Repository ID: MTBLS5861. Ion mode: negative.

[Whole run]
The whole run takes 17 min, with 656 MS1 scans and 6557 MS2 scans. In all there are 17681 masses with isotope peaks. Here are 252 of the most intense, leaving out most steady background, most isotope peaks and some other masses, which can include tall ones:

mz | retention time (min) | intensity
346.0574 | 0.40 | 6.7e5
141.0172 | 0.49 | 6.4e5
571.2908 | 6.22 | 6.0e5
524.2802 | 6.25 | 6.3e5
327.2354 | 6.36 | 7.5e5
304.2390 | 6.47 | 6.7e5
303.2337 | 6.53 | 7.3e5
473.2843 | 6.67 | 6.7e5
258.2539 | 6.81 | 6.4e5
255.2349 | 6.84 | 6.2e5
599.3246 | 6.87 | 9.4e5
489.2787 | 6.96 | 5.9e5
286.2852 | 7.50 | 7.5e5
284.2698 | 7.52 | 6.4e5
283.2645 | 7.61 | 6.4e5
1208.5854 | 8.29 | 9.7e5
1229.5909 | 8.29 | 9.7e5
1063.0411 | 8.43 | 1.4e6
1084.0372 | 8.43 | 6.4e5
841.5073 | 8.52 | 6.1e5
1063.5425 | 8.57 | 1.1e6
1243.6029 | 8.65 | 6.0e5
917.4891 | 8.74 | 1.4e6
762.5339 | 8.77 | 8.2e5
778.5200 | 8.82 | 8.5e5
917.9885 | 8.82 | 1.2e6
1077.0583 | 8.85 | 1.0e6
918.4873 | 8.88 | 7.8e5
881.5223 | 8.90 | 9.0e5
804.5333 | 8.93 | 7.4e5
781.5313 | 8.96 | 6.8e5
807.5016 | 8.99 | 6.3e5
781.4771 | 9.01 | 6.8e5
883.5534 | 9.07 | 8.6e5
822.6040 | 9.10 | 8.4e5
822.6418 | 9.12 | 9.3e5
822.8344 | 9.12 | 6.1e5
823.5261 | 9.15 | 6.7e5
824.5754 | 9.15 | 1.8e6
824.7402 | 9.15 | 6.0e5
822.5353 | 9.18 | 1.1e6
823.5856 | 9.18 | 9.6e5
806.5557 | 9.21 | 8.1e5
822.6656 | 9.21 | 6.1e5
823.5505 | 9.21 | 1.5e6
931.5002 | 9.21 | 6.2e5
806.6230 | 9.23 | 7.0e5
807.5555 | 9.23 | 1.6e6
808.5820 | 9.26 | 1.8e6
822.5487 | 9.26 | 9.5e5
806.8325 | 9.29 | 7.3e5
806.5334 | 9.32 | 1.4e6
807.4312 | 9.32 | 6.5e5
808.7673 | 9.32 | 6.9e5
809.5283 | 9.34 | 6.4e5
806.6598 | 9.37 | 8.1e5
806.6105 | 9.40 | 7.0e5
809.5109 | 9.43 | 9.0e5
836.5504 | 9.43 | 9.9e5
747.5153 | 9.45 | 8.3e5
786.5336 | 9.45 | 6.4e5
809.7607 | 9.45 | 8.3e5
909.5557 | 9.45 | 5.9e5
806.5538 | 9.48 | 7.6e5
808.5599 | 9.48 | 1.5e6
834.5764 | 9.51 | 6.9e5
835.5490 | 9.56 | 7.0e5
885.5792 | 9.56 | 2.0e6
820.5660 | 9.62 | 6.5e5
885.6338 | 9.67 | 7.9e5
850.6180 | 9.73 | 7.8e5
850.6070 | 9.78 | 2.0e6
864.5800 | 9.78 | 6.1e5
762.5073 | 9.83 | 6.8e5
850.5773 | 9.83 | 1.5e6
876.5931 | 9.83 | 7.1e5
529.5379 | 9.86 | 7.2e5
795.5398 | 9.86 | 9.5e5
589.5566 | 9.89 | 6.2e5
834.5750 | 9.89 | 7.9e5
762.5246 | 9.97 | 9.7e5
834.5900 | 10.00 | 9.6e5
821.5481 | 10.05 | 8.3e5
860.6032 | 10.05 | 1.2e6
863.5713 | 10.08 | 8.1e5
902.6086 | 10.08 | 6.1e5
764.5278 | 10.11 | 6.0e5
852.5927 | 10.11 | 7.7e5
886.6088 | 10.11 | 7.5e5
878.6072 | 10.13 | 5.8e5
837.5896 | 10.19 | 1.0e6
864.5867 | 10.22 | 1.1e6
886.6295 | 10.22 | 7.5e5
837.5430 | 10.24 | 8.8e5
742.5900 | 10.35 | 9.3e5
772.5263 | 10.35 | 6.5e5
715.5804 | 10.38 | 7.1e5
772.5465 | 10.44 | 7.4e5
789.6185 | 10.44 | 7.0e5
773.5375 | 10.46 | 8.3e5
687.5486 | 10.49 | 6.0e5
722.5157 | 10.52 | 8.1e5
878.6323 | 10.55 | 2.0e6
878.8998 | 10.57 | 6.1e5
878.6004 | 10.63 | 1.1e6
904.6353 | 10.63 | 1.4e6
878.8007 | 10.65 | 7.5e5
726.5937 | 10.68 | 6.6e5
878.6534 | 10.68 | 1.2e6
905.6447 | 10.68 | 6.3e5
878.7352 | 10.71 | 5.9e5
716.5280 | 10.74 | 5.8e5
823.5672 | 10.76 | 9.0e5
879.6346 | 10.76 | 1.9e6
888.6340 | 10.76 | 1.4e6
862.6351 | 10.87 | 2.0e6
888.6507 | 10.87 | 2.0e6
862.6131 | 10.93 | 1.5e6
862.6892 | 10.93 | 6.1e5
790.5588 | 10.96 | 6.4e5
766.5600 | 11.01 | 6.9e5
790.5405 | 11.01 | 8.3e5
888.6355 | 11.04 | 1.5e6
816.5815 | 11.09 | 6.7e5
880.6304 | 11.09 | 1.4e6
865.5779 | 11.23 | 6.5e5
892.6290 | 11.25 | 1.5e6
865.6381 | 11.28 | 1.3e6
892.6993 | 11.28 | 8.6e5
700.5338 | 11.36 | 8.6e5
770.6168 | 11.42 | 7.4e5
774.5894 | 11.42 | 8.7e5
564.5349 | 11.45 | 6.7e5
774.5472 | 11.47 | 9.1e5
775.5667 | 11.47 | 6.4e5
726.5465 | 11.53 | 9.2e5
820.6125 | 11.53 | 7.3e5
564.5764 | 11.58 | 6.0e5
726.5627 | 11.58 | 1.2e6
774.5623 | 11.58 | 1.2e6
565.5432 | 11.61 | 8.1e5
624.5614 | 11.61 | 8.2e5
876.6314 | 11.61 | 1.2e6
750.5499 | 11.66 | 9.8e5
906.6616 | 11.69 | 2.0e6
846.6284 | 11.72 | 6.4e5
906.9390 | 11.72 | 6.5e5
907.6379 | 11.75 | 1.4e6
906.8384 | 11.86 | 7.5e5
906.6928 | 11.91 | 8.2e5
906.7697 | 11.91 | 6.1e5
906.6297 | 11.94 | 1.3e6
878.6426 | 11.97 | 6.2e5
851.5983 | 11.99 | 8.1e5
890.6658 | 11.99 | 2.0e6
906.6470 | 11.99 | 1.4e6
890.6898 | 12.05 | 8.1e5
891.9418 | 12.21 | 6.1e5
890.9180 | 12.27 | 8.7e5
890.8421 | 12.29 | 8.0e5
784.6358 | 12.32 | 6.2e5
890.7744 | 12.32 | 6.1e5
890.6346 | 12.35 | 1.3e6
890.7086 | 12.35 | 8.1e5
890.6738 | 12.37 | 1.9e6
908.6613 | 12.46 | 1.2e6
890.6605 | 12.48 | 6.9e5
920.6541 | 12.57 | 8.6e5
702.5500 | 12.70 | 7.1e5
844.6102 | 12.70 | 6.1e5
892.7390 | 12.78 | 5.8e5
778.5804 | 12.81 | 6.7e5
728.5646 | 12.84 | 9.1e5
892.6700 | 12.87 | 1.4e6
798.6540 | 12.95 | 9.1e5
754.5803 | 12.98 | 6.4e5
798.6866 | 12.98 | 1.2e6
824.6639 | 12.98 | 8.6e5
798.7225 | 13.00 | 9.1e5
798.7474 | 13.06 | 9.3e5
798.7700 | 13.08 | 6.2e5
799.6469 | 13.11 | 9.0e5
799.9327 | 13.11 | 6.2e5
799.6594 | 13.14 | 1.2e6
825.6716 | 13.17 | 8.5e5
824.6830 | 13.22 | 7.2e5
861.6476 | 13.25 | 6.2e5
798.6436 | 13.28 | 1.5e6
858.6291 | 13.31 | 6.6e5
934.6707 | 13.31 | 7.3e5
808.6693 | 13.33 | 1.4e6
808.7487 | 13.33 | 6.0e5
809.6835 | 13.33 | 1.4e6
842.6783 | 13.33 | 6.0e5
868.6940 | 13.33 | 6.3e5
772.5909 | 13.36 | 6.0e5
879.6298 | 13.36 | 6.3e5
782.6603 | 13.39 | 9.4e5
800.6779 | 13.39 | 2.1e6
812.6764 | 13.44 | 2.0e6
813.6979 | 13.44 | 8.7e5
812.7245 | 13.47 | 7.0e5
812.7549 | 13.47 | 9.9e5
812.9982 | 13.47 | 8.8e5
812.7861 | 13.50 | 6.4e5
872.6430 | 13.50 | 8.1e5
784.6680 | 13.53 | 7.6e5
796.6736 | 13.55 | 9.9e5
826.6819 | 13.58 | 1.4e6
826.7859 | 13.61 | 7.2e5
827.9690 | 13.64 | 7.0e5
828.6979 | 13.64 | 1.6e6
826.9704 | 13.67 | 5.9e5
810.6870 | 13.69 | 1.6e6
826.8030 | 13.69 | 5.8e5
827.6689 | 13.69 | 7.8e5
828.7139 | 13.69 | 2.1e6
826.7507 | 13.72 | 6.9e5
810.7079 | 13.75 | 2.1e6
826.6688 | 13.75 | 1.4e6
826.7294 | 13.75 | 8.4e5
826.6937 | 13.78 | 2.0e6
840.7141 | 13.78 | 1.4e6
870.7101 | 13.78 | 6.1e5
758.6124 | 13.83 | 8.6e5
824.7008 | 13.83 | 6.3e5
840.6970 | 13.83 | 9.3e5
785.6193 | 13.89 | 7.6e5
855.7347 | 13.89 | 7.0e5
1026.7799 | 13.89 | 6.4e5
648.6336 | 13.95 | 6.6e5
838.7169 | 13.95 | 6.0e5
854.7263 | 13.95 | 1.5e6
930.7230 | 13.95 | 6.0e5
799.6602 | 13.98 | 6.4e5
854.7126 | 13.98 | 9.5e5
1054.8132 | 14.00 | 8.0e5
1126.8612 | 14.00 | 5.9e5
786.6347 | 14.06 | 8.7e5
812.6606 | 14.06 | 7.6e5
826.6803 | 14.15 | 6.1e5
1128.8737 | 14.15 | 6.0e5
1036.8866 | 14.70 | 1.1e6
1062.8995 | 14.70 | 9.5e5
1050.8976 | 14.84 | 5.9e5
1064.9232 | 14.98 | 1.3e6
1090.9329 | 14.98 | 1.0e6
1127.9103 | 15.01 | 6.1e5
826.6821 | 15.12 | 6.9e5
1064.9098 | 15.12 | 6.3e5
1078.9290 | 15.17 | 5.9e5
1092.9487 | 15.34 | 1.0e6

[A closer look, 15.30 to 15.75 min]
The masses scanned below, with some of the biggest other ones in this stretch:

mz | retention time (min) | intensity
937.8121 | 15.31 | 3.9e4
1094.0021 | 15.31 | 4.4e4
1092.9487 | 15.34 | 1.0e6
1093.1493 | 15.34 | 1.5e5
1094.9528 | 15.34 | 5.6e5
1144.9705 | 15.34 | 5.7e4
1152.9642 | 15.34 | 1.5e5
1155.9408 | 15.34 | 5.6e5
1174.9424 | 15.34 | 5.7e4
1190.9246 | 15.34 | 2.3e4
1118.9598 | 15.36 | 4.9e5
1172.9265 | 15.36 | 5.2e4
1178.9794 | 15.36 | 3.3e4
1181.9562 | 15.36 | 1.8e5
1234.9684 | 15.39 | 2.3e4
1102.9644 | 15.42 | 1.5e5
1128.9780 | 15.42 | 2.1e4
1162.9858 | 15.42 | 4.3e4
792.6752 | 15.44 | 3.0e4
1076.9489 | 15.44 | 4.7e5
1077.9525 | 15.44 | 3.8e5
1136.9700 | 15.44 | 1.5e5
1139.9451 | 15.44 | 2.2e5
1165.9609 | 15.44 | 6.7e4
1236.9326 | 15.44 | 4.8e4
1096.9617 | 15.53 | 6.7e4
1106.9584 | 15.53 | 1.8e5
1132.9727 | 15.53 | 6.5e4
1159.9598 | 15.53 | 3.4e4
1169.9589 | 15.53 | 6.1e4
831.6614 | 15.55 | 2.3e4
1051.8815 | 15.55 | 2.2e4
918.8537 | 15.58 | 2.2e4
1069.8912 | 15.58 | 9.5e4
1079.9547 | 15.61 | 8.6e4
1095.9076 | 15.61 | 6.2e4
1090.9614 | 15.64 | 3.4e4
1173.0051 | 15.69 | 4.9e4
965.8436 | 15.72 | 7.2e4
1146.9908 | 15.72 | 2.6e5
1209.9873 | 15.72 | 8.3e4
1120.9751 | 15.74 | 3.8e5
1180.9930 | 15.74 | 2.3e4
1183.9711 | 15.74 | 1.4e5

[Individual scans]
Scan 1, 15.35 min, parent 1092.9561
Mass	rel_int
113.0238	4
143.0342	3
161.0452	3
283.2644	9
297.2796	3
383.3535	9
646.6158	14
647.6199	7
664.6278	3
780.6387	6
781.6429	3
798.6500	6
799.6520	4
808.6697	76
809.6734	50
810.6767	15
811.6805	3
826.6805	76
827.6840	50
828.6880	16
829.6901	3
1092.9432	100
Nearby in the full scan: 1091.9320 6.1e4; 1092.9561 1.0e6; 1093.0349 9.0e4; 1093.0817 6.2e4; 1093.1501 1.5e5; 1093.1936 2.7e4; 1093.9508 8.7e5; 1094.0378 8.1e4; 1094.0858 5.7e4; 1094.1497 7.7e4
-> C66H126NO10-; most likely C66H127NO10 as [M-H]-. No structure assigned. Estimated probability 0.92.
Annotated peaks:
- 113.0238 = C5H5O3-
- 143.0342 = C6H7O4-
- 283.2644 = C18H35O2-
- 297.2796 = C19H37O2-
- 383.3535 = C24H47O3-
- 646.6158 = C42H80NO3-
- 664.6278 = C42H82NO4-
- 780.6387 = C46H86NO8-
- 798.6500 = C46H88NO9-
- 808.6697 = C48H90NO8-
- 826.6805 = C48H92NO9-
- 1092.9432 = C66H126NO10- precursor
Chance of each structure for C66H127NO10 [M-H]-:
- 0.08 CCCCCCCCCCCCCC=CC(O)C(COC1OC(CO)C(O)C(O)C1OC(=O)CCCCCCCCCCCCCCCCC)NC(=O)C(O)CCCCCCCCCCCCCCCCCCCCCC
- 0.07 CCCCCCCCCCCCCC=CC(O)C(COC1OC(CO)C(O)C(O)C1O)NC(=O)C(CCCCCCCCCCCCCCCCCCCCCC)OC(=O)CCCCCCCCCCCCCCCCC
- 0.85 not listed

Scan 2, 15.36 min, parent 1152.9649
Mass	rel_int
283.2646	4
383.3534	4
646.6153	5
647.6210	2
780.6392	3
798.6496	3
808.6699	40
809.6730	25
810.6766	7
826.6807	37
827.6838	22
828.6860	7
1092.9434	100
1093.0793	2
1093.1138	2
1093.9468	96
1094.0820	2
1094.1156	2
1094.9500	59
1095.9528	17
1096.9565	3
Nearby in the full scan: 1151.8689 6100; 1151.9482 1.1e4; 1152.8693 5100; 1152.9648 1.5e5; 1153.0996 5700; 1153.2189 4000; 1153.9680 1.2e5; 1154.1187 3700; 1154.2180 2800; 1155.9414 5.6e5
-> Comes out with scan 1, and the two masses fit one molecule, C66H127NO10, as [M-H]- there and [M+CH3COO]- here. The ion is then C68H130NO12-.
Annotated peaks:
- 383.3534 = C24H47O3-
- 646.6153 = C42H80NO3-
- 808.6699 = C48H90NO8-
- 809.6730 = C45H93O11-
- 826.6807 = C48H92NO9-
- 1092.9434 = C66H126NO10-
- 1094.9500 = C66H128NO10-

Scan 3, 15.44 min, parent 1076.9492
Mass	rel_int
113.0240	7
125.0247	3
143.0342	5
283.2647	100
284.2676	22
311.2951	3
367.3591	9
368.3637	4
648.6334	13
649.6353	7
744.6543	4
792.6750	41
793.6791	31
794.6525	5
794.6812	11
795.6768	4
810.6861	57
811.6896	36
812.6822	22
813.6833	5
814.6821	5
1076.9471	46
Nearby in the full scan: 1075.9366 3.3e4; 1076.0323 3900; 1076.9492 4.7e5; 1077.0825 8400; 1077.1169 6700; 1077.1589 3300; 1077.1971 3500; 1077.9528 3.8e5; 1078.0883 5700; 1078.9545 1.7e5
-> C66H126NO9-; most likely C66H127NO9 as [M-H]-. No structure assigned. Estimated probability 0.71.
Annotated peaks:
- 113.0240 = C5H5O3-
- 143.0342 = C6H7O4-
- 283.2647 = C18H35O2-
- 367.3591 = C24H47O2-
- 648.6334 = C42H82NO3-
- 792.6750 = C48H90NO7-
- 794.6525 = C47H88NO8-
- 795.6768 = C48H91O8-
- 810.6861 = C48H92NO8-
- 814.6821 = C47H92NO9-
- 1076.9471 = C66H126NO9- precursor
Chance of each structure for C66H127NO9 [M-H]-:
- 0.17 CCCCCCCCCCCCCC=CC(O)C(COC1OC(CO)C(O)C(O)C1OC(=O)CCCCCCCCCCCCCCCCC)NC(=O)CCCCCCCCCCCCCCCCCCCCCCC (in silico)
- 0.83 not listed

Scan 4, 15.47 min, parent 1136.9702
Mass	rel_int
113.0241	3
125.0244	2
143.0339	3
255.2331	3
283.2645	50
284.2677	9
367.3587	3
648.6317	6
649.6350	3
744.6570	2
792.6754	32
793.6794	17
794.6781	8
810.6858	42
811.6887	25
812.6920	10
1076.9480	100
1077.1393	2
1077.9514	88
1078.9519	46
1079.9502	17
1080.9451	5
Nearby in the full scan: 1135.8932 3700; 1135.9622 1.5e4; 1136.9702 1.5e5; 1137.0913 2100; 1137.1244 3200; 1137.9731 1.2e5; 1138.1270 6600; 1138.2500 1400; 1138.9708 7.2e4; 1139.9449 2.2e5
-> Elutes with scan 3, and the two masses fit one molecule, C66H127NO9, as [M-H]- there and [M+CH3COO]- here. So this ion is probably C68H130NO11-.
Annotated peaks:
- 283.2645 = C18H35O2-
- 648.6317 = C42H82NO3-
- 792.6754 = C48H90NO7-
- 793.6794 = C45H93O10-
- 794.6781 = C44H92NO10-
- 810.6858 = C48H92NO8-
- 1076.9480 = C66H126NO9-
- 1078.9519 = C66H128NO9-
- 1079.9502 = C66H127O10-
- 1080.9451 = C65H126NO10-

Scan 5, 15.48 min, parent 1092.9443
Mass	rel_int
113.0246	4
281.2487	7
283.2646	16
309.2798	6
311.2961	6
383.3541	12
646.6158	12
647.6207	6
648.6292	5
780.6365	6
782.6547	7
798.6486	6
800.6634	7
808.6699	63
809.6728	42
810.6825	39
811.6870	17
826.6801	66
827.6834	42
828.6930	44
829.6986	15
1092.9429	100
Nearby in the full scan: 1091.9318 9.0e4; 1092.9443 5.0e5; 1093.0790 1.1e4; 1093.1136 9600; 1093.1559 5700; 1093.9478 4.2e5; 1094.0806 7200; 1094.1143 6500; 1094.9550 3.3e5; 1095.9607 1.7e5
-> C66H126NO10-; most likely C66H127NO10 as [M-H]-. No structure assigned. Estimated probability 0.92.
Annotated peaks:
- 113.0246 = C5H5O3-
- 281.2487 = C18H33O2-
- 283.2646 = C18H35O2-
- 309.2798 = C20H37O2-
- 311.2961 = C20H39O2-
- 383.3541 = C24H47O3-
- 646.6158 = C42H80NO3-
- 648.6292 = C42H82NO3-
- 780.6365 = C46H86NO8-
- 782.6547 = C46H88NO8-
- 798.6486 = C46H88NO9-
- 800.6634 = C46H90NO9-
- 808.6699 = C48H90NO8-
- 810.6825 = C48H92NO8-
- 826.6801 = C48H92NO9-
- 828.6930 = C48H94NO9-
- 1092.9429 = C66H126NO10- precursor
Chance of each structure for C66H127NO10 [M-H]-:
- 0.08 CCCCCCCCCCCCCC=CC(O)C(COC1OC(CO)C(O)C(O)C1OC(=O)CCCCCCCCCCCCCCCCC)NC(=O)C(O)CCCCCCCCCCCCCCCCCCCCCC
- 0.07 CCCCCCCCCCCCCC=CC(O)C(COC1OC(CO)C(O)C(O)C1O)NC(=O)C(CCCCCCCCCCCCCCCCCCCCCC)OC(=O)CCCCCCCCCCCCCCCCC
- 0.85 not listed

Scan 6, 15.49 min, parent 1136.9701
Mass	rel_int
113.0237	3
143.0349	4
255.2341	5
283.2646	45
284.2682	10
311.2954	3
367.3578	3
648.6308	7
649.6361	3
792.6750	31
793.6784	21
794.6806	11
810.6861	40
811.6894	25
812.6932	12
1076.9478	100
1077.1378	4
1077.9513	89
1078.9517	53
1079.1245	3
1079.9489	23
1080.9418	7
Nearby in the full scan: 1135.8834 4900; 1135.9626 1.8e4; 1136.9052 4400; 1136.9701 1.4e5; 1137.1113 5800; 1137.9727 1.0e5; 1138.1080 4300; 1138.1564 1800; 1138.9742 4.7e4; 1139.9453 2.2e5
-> Comes out with scan 3, and together they fit one molecule, C66H127NO9, as [M-H]- there and [M+CH3COO]- here. That would make the ion C68H130NO11-.
Annotated peaks:
- 255.2341 = C16H31O2-
- 283.2646 = C18H35O2-
- 648.6308 = C42H82NO3-
- 792.6750 = C48H90NO7-
- 793.6784 = C45H93O10-
- 810.6861 = C48H92NO8-
- 1076.9478 = C66H126NO9-
- 1078.9517 = C66H128NO9-
- 1079.9489 = C66H127O10-
- 1080.9418 = C65H126NO10-

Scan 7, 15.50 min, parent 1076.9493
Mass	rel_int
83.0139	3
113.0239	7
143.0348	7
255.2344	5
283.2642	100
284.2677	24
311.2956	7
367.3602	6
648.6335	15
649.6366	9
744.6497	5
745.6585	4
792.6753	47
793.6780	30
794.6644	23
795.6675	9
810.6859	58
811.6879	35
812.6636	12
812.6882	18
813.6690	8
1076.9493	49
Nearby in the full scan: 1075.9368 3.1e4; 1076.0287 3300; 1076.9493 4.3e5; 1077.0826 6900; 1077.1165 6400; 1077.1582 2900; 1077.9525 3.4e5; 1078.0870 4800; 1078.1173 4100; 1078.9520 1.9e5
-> C66H126NO9-; most likely C66H127NO9 as [M-H]-. No structure assigned. Estimated probability 0.71.
Annotated peaks:
- 113.0239 = C5H5O3-
- 143.0348 = C6H7O4-
- 255.2344 = C16H31O2-
- 283.2642 = C18H35O2-
- 311.2956 = C20H39O2-
- 367.3602 = C24H47O2-
- 648.6335 = C42H82NO3-
- 744.6497 = C47H86NO5-
- 792.6753 = C48H90NO7-
- 810.6859 = C48H92NO8-
- 812.6636 = C47H90NO9-
- 1076.9493 = C66H126NO9- precursor
Chance of each structure for C66H127NO9 [M-H]-:
- 0.17 CCCCCCCCCCCCCC=CC(O)C(COC1OC(CO)C(O)C(O)C1OC(=O)CCCCCCCCCCCCCCCCC)NC(=O)CCCCCCCCCCCCCCCCCCCCCCC (in silico)
- 0.83 not listed

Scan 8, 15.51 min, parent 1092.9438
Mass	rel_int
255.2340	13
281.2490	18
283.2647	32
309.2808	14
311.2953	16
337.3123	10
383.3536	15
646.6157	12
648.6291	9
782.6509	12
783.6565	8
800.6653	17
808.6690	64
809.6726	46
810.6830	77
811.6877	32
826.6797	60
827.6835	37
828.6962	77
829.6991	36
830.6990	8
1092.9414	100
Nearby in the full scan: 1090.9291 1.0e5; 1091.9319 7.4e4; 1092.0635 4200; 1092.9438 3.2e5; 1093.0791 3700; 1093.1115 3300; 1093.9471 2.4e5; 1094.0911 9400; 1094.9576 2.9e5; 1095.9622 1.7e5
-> C66H126NO10-; most likely C66H127NO10 as [M-H]-. No structure assigned. This scan alone may not settle the call. Estimated probability 0.86.
Annotated peaks:
- 255.2340 = C16H31O2-
- 281.2490 = C18H33O2-
- 283.2647 = C18H35O2-
- 309.2808 = C20H37O2-
- 311.2953 = C20H39O2-
- 337.3123 = C22H41O2-
- 383.3536 = C24H47O3-
- 646.6157 = C42H80NO3-
- 648.6291 = C42H82NO3-
- 782.6509 = C46H88NO8-
- 800.6653 = C46H90NO9-
- 808.6690 = C48H90NO8-
- 810.6830 = C48H92NO8-
- 826.6797 = C48H92NO9-
- 828.6962 = C48H94NO9-
- 1092.9414 = C66H126NO10- precursor
Chance of each structure for C66H127NO10 [M-H]-:
- 0.07 CCCCCCCCCCCCCC=CC(O)C(COC1OC(CO)C(O)C(O)C1OC(=O)CCCCCCCCCCCCCCCCC)NC(=O)C(O)CCCCCCCCCCCCCCCCCCCCCC
- 0.06 CCCCCCCCCCCCCC=CC(O)C(COC1OC(CO)C(O)C(O)C1O)NC(=O)C(CCCCCCCCCCCCCCCCCCCCCC)OC(=O)CCCCCCCCCCCCCCCCC
- 0.87 not listed

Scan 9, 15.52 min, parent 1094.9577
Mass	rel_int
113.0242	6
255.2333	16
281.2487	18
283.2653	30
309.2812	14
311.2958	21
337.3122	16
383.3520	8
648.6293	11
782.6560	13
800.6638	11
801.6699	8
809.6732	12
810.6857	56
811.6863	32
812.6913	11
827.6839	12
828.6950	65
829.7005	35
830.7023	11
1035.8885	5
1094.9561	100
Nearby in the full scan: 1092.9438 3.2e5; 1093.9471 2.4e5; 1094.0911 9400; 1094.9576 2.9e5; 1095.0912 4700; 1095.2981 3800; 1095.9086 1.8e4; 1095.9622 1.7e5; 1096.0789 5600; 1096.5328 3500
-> Best ion formula, uncertain: C66H128NO10-. Another ion of the same compound would help confirm this. Estimated probability 0.66.
Annotated peaks:
- 113.0242 = C5H5O3-
- 255.2333 = C16H31O2-
- 281.2487 = C18H33O2-
- 283.2653 = C18H35O2-
- 309.2812 = C20H37O2-
- 311.2958 = C20H39O2-
- 337.3122 = C22H41O2-
- 383.3520 = C24H47O3-
- 648.6293 = C42H82NO3-
- 782.6560 = C46H88NO8-
- 800.6638 = C46H90NO9-
- 810.6857 = C48H92NO8-
- 828.6950 = C48H94NO9-
- 1035.8885 = C63H119O10-
- 1094.9561 = C66H128NO10- precursor

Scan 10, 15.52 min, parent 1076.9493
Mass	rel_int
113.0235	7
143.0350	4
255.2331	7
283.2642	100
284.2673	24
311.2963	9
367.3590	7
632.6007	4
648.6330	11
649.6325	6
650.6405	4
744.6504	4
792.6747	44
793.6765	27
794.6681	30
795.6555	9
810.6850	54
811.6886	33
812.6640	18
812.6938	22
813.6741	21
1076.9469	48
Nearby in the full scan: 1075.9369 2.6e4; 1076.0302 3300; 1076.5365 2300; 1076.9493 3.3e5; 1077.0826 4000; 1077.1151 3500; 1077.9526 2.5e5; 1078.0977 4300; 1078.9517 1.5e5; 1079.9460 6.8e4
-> C66H126NO9-; most likely C66H127NO9 as [M-H]-. No structure assigned. Estimated probability 0.71.
Annotated peaks:
- 113.0235 = C5H5O3-
- 255.2331 = C16H31O2-
- 283.2642 = C18H35O2-
- 311.2963 = C20H39O2-
- 367.3590 = C24H47O2-
- 648.6330 = C42H82NO3-
- 744.6504 = C47H86NO5-
- 792.6747 = C48H90NO7-
- 810.6850 = C48H92NO8-
- 812.6640 = C47H90NO9-
- 812.6938 = C48H94NO8-
- 1076.9469 = C66H126NO9- precursor
Chance of each structure for C66H127NO9 [M-H]-:
- 0.17 CCCCCCCCCCCCCC=CC(O)C(COC1OC(CO)C(O)C(O)C1OC(=O)CCCCCCCCCCCCCCCCC)NC(=O)CCCCCCCCCCCCCCCCCCCCCCC (in silico)
- 0.83 not listed

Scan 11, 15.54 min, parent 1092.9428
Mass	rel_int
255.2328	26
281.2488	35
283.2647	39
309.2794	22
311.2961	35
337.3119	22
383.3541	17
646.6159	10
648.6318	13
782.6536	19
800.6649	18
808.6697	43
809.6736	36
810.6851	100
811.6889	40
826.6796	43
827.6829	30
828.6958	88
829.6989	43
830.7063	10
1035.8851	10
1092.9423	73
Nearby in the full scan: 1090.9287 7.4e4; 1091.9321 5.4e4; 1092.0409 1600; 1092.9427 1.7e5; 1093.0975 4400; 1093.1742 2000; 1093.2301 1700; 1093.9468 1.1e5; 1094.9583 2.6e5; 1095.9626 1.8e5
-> C66H126NO10-; most likely C66H127NO10 as [M-H]-. No structure assigned. This scan alone may not settle the call. Estimated probability 0.86.
Annotated peaks:
- 255.2328 = C16H31O2-
- 281.2488 = C18H33O2-
- 283.2647 = C18H35O2-
- 309.2794 = C20H37O2-
- 311.2961 = C20H39O2-
- 337.3119 = C22H41O2-
- 383.3541 = C24H47O3-
- 646.6159 = C42H80NO3-
- 648.6318 = C42H82NO3-
- 782.6536 = C46H88NO8-
- 800.6649 = C46H90NO9-
- 808.6697 = C48H90NO8-
- 810.6851 = C48H92NO8-
- 826.6796 = C48H92NO9-
- 828.6958 = C48H94NO9-
- 830.7063 = C48H96NO9-
- 1035.8851 = C63H119O10-
- 1092.9423 = C66H126NO10- precursor
Chance of each structure for C66H127NO10 [M-H]-:
- 0.07 CCCCCCCCCCCCCC=CC(O)C(COC1OC(CO)C(O)C(O)C1OC(=O)CCCCCCCCCCCCCCCCC)NC(=O)C(O)CCCCCCCCCCCCCCCCCCCCCC
- 0.06 CCCCCCCCCCCCCC=CC(O)C(COC1OC(CO)C(O)C(O)C1O)NC(=O)C(CCCCCCCCCCCCCCCCCCCCCC)OC(=O)CCCCCCCCCCCCCCCCC
- 0.87 not listed

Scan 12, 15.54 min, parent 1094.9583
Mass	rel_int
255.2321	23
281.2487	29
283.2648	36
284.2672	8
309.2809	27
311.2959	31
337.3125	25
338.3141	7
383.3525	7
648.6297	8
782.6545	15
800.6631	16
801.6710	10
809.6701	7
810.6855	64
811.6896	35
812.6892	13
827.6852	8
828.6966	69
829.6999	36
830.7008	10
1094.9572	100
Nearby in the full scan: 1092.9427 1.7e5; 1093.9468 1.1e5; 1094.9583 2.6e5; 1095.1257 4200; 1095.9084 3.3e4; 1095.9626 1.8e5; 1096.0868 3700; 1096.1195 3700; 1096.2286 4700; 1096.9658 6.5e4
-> Best ion formula, uncertain: C66H128NO10-. Another ion of the same compound would help confirm this. Estimated probability 0.52.
Annotated peaks:
- 255.2321 = C16H31O2-
- 281.2487 = C18H33O2-
- 283.2648 = C18H35O2-
- 309.2809 = C20H37O2-
- 311.2959 = C20H39O2-
- 337.3125 = C22H41O2-
- 383.3525 = C24H47O3-
- 648.6297 = C42H82NO3-
- 782.6545 = C46H88NO8-
- 800.6631 = C46H90NO9-
- 810.6855 = C48H92NO8-
- 828.6966 = C48H94NO9-
- 1094.9572 = C66H128NO10- precursor

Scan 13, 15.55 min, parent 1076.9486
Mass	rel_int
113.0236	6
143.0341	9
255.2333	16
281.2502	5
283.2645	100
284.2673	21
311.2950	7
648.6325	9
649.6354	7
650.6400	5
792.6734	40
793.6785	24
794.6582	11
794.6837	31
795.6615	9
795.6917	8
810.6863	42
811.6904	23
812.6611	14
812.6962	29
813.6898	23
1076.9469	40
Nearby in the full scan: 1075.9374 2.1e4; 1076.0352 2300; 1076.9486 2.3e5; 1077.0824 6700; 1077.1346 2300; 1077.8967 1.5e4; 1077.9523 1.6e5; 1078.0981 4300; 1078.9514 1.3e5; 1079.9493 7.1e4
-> C66H126NO9-; most likely C66H127NO9 as [M-H]-. No structure assigned. Estimated probability 0.71.
Annotated peaks:
- 113.0236 = C5H5O3-
- 143.0341 = C6H7O4-
- 255.2333 = C16H31O2-
- 281.2502 = C18H33O2-
- 283.2645 = C18H35O2-
- 311.2950 = C20H39O2-
- 648.6325 = C42H82NO3-
- 792.6734 = C48H90NO7-
- 794.6582 = C47H88NO8-
- 794.6837 = C48H92NO7-
- 810.6863 = C48H92NO8-
- 812.6611 = C47H90NO9-
- 812.6962 = C48H94NO8-
- 813.6898 = C48H93O9-
- 1076.9469 = C66H126NO9- precursor
Chance of each structure for C66H127NO9 [M-H]-:
- 0.17 CCCCCCCCCCCCCC=CC(O)C(COC1OC(CO)C(O)C(O)C1OC(=O)CCCCCCCCCCCCCCCCC)NC(=O)CCCCCCCCCCCCCCCCCCCCCCC (in silico)
- 0.83 not listed

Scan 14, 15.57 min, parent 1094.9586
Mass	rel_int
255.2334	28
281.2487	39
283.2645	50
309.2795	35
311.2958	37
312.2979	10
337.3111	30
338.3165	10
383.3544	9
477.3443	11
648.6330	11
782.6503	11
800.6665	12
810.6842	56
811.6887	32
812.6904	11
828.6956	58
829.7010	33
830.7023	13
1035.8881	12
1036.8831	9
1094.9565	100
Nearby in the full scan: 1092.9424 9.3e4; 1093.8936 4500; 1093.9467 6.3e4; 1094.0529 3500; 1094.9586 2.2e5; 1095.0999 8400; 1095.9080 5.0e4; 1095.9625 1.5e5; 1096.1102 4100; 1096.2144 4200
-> Best ion formula, uncertain: C66H128NO10-. Another ion of the same compound would help confirm this. Estimated probability 0.60.
Annotated peaks:
- 255.2334 = C16H31O2-
- 281.2487 = C18H33O2-
- 283.2645 = C18H35O2-
- 309.2795 = C20H37O2-
- 311.2958 = C20H39O2-
- 337.3111 = C22H41O2-
- 383.3544 = C24H47O3-
- 477.3443 = C25H49O8-
- 648.6330 = C42H82NO3-
- 782.6503 = C46H88NO8-
- 800.6665 = C46H90NO9-
- 810.6842 = C48H92NO8-
- 828.6956 = C48H94NO9-
- 1035.8881 = C63H119O10-
- 1036.8831 = C62H118NO10-
- 1094.9565 = C66H128NO10- precursor

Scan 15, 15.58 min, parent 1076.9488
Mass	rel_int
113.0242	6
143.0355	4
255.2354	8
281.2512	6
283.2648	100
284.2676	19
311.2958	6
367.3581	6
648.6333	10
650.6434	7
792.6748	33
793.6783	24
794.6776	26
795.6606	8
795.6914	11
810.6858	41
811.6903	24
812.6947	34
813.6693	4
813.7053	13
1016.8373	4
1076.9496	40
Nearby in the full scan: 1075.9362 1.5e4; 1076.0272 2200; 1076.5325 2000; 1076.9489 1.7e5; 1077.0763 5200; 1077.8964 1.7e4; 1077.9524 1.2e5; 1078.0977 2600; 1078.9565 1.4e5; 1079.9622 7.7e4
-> C66H126NO9-; most likely C66H127NO9 as [M-H]-. No structure assigned. Estimated probability 0.71.
Annotated peaks:
- 113.0242 = C5H5O3-
- 255.2354 = C16H31O2-
- 281.2512 = C18H33O2-
- 283.2648 = C18H35O2-
- 311.2958 = C20H39O2-
- 367.3581 = C24H47O2-
- 648.6333 = C42H82NO3-
- 650.6434 = C42H84NO3-
- 792.6748 = C48H90NO7-
- 810.6858 = C48H92NO8-
- 812.6947 = C48H94NO8-
- 1076.9496 = C66H126NO9- precursor
Chance of each structure for C66H127NO9 [M-H]-:
- 0.17 CCCCCCCCCCCCCC=CC(O)C(COC1OC(CO)C(O)C(O)C1OC(=O)CCCCCCCCCCCCCCCCC)NC(=O)CCCCCCCCCCCCCCCCCCCCCCC (in silico)
- 0.83 not listed

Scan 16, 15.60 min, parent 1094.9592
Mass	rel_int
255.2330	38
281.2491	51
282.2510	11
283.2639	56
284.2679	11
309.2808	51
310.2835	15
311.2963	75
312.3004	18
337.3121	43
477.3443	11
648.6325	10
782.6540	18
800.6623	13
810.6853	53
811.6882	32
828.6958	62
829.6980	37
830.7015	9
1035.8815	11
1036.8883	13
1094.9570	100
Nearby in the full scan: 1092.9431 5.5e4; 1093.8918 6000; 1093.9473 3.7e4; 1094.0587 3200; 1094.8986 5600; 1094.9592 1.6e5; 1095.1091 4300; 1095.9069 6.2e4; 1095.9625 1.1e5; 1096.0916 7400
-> Losses from the precursor: C3H9N to 1035.8815. No confident formula. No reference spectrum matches.

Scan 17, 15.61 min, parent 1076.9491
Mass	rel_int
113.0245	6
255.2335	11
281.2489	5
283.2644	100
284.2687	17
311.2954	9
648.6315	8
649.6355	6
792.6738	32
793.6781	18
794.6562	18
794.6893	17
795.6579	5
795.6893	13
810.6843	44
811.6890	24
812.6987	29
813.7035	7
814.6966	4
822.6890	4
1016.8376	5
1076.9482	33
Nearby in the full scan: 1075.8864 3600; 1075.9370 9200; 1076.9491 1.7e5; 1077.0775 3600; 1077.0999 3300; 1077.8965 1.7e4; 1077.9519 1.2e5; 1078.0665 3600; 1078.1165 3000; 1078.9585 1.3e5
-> C66H126NO9-; most likely C66H127NO9 as [M-H]-. No structure assigned. Estimated probability 0.72.
Annotated peaks:
- 113.0245 = C5H5O3-
- 255.2335 = C16H31O2-
- 281.2489 = C18H33O2-
- 283.2644 = C18H35O2-
- 311.2954 = C20H39O2-
- 648.6315 = C42H82NO3-
- 792.6738 = C48H90NO7-
- 794.6562 = C47H88NO8-
- 794.6893 = C48H92NO7-
- 810.6843 = C48H92NO8-
- 812.6987 = C48H94NO8-
- 822.6890 = C49H92NO8-
- 1076.9482 = C66H126NO9- precursor
Chance of each structure for C66H127NO9 [M-H]-:
- 0.17 CCCCCCCCCCCCCC=CC(O)C(COC1OC(CO)C(O)C(O)C1OC(=O)CCCCCCCCCCCCCCCCC)NC(=O)CCCCCCCCCCCCCCCCCCCCCCC (in silico)
- 0.83 not listed

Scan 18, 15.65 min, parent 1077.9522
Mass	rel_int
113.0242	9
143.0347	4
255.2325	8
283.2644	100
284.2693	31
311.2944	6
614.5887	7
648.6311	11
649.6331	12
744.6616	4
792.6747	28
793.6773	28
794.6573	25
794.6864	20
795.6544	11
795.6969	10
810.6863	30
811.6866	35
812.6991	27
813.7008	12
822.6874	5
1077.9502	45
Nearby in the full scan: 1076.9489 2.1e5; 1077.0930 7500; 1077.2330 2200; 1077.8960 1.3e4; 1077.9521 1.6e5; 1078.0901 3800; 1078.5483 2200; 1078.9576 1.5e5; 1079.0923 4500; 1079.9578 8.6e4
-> Best ion formula, uncertain: C66H126NO9-. The selected precursor is its M+1 isotope peak. Estimated probability 0.70.

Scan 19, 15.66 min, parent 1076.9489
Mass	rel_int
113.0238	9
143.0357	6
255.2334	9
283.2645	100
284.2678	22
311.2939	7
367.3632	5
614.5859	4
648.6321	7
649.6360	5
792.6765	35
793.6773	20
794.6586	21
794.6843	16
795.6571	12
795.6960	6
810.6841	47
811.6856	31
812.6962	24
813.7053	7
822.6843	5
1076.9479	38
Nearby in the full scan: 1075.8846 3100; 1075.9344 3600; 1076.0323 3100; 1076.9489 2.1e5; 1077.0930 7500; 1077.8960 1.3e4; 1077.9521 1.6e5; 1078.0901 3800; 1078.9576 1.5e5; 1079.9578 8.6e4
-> C66H126NO9-; most likely C66H127NO9 as [M-H]-. No structure assigned. Estimated probability 0.72.
Annotated peaks:
- 113.0238 = C5H5O3-
- 143.0357 = C6H7O4-
- 255.2334 = C16H31O2-
- 283.2645 = C18H35O2-
- 311.2939 = C20H39O2-
- 614.5859 = C41H76NO2-
- 648.6321 = C42H82NO3-
- 792.6765 = C48H90NO7-
- 794.6586 = C47H88NO8-
- 794.6843 = C48H92NO7-
- 810.6841 = C48H92NO8-
- 812.6962 = C48H94NO8-
- 822.6843 = C49H92NO8-
- 1076.9479 = C66H126NO9- precursor
Chance of each structure for C66H127NO9 [M-H]-:
- 0.17 CCCCCCCCCCCCCC=CC(O)C(COC1OC(CO)C(O)C(O)C1OC(=O)CCCCCCCCCCCCCCCCC)NC(=O)CCCCCCCCCCCCCCCCCCCCCCC (in silico)
- 0.83 not listed

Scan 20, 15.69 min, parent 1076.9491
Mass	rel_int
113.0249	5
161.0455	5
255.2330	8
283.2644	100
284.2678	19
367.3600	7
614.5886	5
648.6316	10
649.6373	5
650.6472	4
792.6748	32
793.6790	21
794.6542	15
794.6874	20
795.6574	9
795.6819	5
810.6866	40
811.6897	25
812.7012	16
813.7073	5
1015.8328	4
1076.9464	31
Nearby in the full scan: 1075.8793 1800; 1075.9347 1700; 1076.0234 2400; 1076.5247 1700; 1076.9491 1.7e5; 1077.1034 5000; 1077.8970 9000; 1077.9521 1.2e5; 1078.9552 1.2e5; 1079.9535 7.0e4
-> C66H126NO9-; most likely C66H127NO9 as [M-H]-. No structure assigned. Estimated probability 0.72.
Annotated peaks:
- 113.0249 = C5H5O3-
- 161.0455 = C6H9O5-
- 255.2330 = C16H31O2-
- 283.2644 = C18H35O2-
- 367.3600 = C24H47O2-
- 614.5886 = C41H76NO2-
- 648.6316 = C42H82NO3-
- 650.6472 = C42H84NO3-
- 792.6748 = C48H90NO7-
- 794.6542 = C47H88NO8-
- 794.6874 = C48H92NO7-
- 810.6866 = C48H92NO8-
- 812.7012 = C48H94NO8-
- 1076.9464 = C66H126NO9- precursor
Chance of each structure for C66H127NO9 [M-H]-:
- 0.17 CCCCCCCCCCCCCC=CC(O)C(COC1OC(CO)C(O)C(O)C1OC(=O)CCCCCCCCCCCCCCCCC)NC(=O)CCCCCCCCCCCCCCCCCCCCCCC (in silico)
- 0.83 not listed

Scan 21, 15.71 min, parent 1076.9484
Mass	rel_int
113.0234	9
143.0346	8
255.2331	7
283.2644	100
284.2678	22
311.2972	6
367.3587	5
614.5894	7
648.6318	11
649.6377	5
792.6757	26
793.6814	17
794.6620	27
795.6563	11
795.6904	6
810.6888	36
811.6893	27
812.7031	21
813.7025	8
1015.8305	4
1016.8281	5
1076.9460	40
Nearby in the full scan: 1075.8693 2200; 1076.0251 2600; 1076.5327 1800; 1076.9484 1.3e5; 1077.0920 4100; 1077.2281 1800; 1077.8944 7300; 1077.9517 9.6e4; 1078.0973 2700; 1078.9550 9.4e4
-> C66H126NO9-; most likely C66H127NO9 as [M-H]-. No structure assigned. Estimated probability 0.71.
Annotated peaks:
- 113.0234 = C5H5O3-
- 143.0346 = C6H7O4-
- 255.2331 = C16H31O2-
- 283.2644 = C18H35O2-
- 311.2972 = C20H39O2-
- 367.3587 = C24H47O2-
- 614.5894 = C41H76NO2-
- 648.6318 = C42H82NO3-
- 792.6757 = C48H90NO7-
- 810.6888 = C48H92NO8-
- 812.7031 = C48H94NO8-
- 1076.9460 = C66H126NO9- precursor
Chance of each structure for C66H127NO9 [M-H]-:
- 0.17 CCCCCCCCCCCCCC=CC(O)C(COC1OC(CO)C(O)C(O)C1OC(=O)CCCCCCCCCCCCCCCCC)NC(=O)CCCCCCCCCCCCCCCCCCCCCCC (in silico)
- 0.83 not listed

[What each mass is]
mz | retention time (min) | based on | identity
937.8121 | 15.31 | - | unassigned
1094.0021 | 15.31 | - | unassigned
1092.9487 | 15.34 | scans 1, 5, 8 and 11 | probably C66H127NO10 [M-H]-
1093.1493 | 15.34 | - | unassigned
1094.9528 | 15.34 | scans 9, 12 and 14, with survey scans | probably an isotope peak of 1092.9487, and not the ion that its scan alone suggests
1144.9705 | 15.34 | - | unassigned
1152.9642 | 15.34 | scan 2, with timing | probably [M+CH3COO]- of the molecule that gives 1092.9487 (C66H127NO10)
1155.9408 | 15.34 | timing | probably [M+NO3]- of the molecule that gives 1092.9487 (C66H127NO10)
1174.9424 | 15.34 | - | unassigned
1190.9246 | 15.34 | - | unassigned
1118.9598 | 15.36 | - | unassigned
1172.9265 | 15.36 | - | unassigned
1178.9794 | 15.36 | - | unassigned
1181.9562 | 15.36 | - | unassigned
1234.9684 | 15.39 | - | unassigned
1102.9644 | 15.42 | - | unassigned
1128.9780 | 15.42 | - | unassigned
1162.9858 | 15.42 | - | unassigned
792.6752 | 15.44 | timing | probably an in-source fragment of the molecule that gives 1076.9489 (C66H127NO9)
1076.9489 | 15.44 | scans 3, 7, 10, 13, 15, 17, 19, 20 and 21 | probably C66H127NO9 [M-H]-
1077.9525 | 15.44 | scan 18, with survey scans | probably an isotope peak of 1076.9489
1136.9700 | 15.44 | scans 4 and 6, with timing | probably [M+CH3COO]- of the molecule that gives 1076.9489 (C66H127NO9)
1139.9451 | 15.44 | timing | probably [M+NO3]- of the molecule that gives 1076.9489 (C66H127NO9)
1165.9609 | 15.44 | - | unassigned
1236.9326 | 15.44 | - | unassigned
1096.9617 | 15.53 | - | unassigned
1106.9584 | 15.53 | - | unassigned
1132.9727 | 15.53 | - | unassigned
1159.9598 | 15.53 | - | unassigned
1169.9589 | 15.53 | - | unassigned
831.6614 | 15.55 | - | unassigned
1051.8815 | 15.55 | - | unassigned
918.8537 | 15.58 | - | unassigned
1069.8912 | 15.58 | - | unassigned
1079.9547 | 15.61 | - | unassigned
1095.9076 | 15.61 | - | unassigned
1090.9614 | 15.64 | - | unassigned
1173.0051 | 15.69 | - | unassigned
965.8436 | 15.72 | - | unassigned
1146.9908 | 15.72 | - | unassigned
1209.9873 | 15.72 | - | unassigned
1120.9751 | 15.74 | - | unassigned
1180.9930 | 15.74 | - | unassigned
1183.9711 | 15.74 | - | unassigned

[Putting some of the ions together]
- At 15.34 min, 3 masses probably come from one molecule, C66H127NO10: 1092.9487 [M-H]-, 1152.9642 [M+CH3COO]- and 1155.9408 [M+NO3]-.
- At 15.44 min, 4 masses probably come from one molecule, C66H127NO9: 1076.9489 [M-H]-, 1136.9700 [M+CH3COO]-, 1139.9451 [M+NO3]- and 792.6752 fragment.